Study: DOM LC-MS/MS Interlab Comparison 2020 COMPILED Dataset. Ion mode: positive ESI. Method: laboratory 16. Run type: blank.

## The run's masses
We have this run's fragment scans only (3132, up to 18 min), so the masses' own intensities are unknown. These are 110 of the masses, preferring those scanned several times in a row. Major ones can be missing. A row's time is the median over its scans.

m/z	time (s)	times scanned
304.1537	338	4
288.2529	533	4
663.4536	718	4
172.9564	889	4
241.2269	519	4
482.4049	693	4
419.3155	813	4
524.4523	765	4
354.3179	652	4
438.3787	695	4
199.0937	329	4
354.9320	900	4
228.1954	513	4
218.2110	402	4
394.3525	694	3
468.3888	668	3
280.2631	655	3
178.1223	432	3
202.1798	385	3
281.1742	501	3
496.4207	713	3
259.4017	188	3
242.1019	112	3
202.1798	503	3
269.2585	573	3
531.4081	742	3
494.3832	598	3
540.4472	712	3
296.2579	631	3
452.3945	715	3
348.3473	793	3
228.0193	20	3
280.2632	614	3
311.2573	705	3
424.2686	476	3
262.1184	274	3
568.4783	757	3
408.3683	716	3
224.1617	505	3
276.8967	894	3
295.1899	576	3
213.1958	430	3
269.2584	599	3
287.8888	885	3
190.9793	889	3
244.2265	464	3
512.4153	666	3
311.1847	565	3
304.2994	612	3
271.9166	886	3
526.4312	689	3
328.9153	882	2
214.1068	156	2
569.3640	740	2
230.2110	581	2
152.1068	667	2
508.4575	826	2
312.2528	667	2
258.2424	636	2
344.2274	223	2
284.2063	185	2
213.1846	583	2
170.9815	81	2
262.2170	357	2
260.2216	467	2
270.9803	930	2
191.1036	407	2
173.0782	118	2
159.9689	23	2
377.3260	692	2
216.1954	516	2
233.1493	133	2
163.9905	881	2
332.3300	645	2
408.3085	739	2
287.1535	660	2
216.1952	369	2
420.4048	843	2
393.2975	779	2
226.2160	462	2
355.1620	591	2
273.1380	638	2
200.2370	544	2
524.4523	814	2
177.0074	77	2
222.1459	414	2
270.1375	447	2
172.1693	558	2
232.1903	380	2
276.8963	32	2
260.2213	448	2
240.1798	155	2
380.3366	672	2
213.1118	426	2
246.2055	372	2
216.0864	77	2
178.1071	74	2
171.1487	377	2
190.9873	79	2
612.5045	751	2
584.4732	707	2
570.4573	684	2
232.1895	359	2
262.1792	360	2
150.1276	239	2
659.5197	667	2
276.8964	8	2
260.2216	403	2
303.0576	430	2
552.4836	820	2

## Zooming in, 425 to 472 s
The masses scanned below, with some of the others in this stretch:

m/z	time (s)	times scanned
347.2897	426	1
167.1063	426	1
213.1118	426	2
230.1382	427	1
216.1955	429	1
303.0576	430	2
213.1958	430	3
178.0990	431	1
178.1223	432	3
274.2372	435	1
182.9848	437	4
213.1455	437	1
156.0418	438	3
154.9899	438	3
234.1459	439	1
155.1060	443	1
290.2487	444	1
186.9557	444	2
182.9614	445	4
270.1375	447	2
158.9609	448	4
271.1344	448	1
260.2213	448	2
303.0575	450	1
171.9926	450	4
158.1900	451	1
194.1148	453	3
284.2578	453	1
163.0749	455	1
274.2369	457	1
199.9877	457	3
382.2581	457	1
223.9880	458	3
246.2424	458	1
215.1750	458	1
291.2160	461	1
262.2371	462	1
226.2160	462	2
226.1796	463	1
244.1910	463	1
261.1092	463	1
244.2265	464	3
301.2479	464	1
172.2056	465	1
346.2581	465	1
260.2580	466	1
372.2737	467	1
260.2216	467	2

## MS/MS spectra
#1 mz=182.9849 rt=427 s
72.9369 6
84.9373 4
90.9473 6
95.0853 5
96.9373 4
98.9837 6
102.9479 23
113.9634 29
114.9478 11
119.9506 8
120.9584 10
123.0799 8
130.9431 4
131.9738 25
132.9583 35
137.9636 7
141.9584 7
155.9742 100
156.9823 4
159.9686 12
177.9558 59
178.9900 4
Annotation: Likely inorganic or metal-containing ion. Estimated probability 0.80.

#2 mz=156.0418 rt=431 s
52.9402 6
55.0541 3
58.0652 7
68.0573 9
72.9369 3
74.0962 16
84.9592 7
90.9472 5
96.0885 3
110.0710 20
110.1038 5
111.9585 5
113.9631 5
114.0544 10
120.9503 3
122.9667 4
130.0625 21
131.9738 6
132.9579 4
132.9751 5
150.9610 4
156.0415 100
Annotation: Precursor loses H3PO4 to 58.0652.

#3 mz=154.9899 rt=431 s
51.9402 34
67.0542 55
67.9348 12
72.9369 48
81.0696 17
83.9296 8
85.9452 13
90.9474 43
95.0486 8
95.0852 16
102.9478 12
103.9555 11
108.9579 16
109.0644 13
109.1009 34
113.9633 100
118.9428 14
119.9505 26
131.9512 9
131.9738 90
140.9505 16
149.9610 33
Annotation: Reads as iron adduct ion (FeC4H7N2O+). Estimated probability 0.95.

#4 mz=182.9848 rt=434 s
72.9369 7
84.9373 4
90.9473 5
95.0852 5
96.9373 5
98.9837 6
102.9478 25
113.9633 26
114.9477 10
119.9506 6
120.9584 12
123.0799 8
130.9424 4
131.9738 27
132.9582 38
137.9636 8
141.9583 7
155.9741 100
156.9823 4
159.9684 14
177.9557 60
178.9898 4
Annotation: Likely inorganic or metal-containing ion. Estimated probability 0.80.

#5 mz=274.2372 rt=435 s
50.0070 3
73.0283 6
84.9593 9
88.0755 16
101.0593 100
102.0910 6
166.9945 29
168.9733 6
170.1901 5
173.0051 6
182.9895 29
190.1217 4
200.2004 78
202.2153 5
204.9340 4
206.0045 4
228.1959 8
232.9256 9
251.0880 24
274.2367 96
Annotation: Ion formula probably C15H32NO3+. Estimated probability 0.62.
Fragment ions:
  73.0283 C3H5O2+
  88.0755 C4H10NO+
  101.0593 C5H9O2+
  102.0910 C5H12NO+
  170.1901 C11H24N+
  200.2004 C12H26NO+ (C3H6O2 lost)
  202.2153 C12H28NO+ (C3H4O2 lost)
  228.1959 C13H26NO2+ (C2H6O lost)
  274.2367 precursor

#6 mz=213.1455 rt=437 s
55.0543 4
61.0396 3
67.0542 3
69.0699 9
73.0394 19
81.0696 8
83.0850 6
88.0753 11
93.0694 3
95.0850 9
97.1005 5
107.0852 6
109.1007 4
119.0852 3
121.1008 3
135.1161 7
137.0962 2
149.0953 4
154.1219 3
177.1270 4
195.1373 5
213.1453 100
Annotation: No annotation.

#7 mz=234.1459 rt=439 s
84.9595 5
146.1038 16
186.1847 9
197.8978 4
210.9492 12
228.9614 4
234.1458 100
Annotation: The ion is C12H21NNaO2+. Another ion of the same compound would help confirm this.

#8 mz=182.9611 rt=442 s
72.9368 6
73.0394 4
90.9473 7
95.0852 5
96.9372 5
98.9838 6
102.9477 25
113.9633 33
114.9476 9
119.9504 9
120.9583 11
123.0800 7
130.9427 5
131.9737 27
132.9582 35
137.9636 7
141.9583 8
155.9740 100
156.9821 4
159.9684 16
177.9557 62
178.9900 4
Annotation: Likely inorganic or metal-containing ion. Estimated probability 0.80.

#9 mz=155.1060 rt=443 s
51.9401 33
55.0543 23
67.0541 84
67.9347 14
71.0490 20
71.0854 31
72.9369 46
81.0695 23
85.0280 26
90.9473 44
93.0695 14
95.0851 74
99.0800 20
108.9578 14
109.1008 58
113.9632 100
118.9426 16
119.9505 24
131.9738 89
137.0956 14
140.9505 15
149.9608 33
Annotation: The ion is C9H15O2+. This scan alone may not settle the call. Some main peaks are unassigned, so the spectrum may be mixed.

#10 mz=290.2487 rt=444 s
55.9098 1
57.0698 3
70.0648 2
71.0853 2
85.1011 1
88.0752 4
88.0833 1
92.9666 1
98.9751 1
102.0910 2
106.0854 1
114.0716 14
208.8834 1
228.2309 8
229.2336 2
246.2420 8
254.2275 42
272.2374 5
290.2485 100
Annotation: Precursor loses H2O to 272.2374, 2 H2O to 254.2275.

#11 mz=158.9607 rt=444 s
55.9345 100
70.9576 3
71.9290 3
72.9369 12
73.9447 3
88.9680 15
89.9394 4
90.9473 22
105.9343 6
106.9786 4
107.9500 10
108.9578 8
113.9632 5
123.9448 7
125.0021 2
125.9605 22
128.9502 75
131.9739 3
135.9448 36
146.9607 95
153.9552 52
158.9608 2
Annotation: Likely inorganic or metal-containing ion. Estimated probability 0.80.

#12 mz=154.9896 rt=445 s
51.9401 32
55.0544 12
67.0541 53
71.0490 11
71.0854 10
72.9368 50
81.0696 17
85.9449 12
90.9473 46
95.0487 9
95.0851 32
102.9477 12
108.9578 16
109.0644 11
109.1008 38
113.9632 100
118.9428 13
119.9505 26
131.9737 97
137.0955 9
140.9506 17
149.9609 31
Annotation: Reads as iron adduct ion (FeC4H7N2O+). Estimated probability 0.95.

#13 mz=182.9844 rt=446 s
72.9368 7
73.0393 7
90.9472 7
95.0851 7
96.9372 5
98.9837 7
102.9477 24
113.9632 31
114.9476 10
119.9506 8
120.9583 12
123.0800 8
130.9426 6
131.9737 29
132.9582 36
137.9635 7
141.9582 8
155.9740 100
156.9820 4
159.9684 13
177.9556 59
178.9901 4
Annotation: Likely inorganic or metal-containing ion. Estimated probability 0.80.

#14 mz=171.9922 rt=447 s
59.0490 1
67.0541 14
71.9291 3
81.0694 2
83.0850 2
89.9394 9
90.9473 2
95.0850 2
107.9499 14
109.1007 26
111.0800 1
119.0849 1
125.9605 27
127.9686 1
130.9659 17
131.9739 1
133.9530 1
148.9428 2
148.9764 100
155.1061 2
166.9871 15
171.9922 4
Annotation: Likely inorganic or metal-containing ion. Estimated probability 0.80.

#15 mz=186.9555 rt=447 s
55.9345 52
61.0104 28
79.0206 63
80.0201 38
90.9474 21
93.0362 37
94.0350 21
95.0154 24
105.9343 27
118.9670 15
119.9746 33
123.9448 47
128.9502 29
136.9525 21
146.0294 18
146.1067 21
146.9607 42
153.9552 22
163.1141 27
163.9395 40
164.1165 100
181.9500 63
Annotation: Likely inorganic or metal-containing ion. Estimated probability 0.80.

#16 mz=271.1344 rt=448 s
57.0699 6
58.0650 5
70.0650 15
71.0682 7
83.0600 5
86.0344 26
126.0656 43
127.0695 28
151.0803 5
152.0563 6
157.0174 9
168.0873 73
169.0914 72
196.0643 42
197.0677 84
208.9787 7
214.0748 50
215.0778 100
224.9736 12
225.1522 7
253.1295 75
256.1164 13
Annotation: Not annotated.

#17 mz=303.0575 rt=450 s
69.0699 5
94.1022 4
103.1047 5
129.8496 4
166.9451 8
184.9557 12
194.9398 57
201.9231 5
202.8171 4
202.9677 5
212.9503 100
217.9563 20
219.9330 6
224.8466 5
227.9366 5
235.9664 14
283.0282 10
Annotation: Likely inorganic or metal-containing ion. Estimated probability 0.80.

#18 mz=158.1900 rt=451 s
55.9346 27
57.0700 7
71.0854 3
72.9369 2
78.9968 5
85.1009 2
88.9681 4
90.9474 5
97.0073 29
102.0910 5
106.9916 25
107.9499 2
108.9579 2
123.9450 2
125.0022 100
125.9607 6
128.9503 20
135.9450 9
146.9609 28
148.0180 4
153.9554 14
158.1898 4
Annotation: Unknown.

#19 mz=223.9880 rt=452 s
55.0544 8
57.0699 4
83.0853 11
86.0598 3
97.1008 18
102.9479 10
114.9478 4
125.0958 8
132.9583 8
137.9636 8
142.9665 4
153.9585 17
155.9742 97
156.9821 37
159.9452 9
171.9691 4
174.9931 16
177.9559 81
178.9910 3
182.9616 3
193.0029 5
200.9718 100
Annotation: Likely inorganic or metal-containing ion. Estimated probability 0.80.

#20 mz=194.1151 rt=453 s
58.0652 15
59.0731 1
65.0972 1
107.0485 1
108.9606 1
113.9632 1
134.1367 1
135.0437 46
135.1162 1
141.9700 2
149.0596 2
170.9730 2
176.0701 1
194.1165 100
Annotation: Ion C11H16NO2+, likely [M+H]+ of C11H15NO2; structure open. Estimated probability 0.86.
Fragment ions:
  58.0652 C3H8N+
  135.0437 C8H7O2+ (C3H9N lost)
  194.1165 precursor
Chance of each structure for C11H15NO2 [M+H]+:
  Butyl 4-aminobenzoate, CCCCOC(=O)c1ccc(N)cc1, p=26%
  none of these, p=74%

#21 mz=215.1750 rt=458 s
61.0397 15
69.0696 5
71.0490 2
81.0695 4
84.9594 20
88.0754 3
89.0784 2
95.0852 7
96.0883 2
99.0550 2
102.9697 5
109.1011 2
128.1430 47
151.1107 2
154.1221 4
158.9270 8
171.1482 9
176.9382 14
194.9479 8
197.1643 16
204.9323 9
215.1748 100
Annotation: Ion C11H23N2O2+, likely [M+H]+ of C11H22N2O2; structure open. Estimated probability 0.85.
Fragment ions:
  69.0696 C5H9+
  71.0490 C4H7O+
  81.0695 C6H9+
  88.0754 C4H10NO+
  95.0852 C7H11+
  99.0550 C4H7N2O+
  109.1011 C8H13+
  128.1430 C8H18N+ (C3H5NO2 lost)
  154.1221 C9H16NO+ (C2H7NO lost)
  171.1482 C9H19N2O+ (C2H4O lost)
  197.1643 C11H21N2O+ (H2O lost)
  215.1748 precursor

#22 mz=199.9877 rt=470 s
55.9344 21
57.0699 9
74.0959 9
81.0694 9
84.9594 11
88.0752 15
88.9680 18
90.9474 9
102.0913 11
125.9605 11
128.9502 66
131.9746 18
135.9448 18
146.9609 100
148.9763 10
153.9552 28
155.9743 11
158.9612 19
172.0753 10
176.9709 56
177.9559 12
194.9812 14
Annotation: Likely inorganic or metal-containing ion. Estimated probability 0.80.

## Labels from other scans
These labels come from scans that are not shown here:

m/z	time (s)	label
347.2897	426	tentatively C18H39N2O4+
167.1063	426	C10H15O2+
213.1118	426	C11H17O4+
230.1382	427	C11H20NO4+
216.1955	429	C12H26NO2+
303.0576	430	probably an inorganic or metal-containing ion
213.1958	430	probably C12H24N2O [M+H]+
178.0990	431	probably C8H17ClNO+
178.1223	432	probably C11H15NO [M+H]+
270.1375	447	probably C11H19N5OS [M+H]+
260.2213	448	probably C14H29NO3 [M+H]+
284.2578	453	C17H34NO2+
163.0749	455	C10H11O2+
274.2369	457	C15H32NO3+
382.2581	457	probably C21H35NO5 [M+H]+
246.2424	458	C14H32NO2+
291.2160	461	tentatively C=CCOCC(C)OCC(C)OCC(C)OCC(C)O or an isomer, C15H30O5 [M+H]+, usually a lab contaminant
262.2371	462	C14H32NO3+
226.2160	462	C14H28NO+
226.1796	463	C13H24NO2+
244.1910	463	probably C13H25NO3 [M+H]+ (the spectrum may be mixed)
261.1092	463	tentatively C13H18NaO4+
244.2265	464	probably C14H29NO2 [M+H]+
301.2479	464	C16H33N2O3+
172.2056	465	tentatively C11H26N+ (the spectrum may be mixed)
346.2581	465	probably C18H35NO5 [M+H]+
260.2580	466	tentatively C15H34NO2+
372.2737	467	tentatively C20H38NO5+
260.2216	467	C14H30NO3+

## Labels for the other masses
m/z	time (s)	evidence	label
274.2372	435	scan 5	tentatively C15H32NO3+
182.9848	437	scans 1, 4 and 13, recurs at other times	probably an inorganic or metal-containing ion (perhaps background, or a peak's tail)
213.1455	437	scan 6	unassigned
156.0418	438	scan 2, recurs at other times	unassigned (perhaps background, or a peak's tail)
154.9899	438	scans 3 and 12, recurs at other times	probably an iron adduct ion (perhaps background, or a peak's tail)
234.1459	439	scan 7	probably C12H21NNaO2+
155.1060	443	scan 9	probably C9H15O2+ (the spectrum may be mixed)
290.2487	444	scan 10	unassigned
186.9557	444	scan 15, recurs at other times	probably an inorganic or metal-containing ion (perhaps background, or a peak's tail)
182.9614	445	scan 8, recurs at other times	probably an inorganic or metal-containing ion (perhaps background, or a peak's tail)
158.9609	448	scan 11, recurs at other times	probably an inorganic or metal-containing ion (perhaps background, or a peak's tail)
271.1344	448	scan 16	unassigned
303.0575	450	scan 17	probably an inorganic or metal-containing ion
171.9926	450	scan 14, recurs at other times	probably an inorganic or metal-containing ion (perhaps background, or a peak's tail)
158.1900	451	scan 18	unassigned
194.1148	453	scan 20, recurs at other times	probably C11H15NO2 [M+H]+ (perhaps background, or a peak's tail)
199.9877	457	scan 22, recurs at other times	probably an inorganic or metal-containing ion (perhaps background, or a peak's tail)
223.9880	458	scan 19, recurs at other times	probably an inorganic or metal-containing ion (perhaps background, or a peak's tail)
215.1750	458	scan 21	probably C11H22N2O2 [M+H]+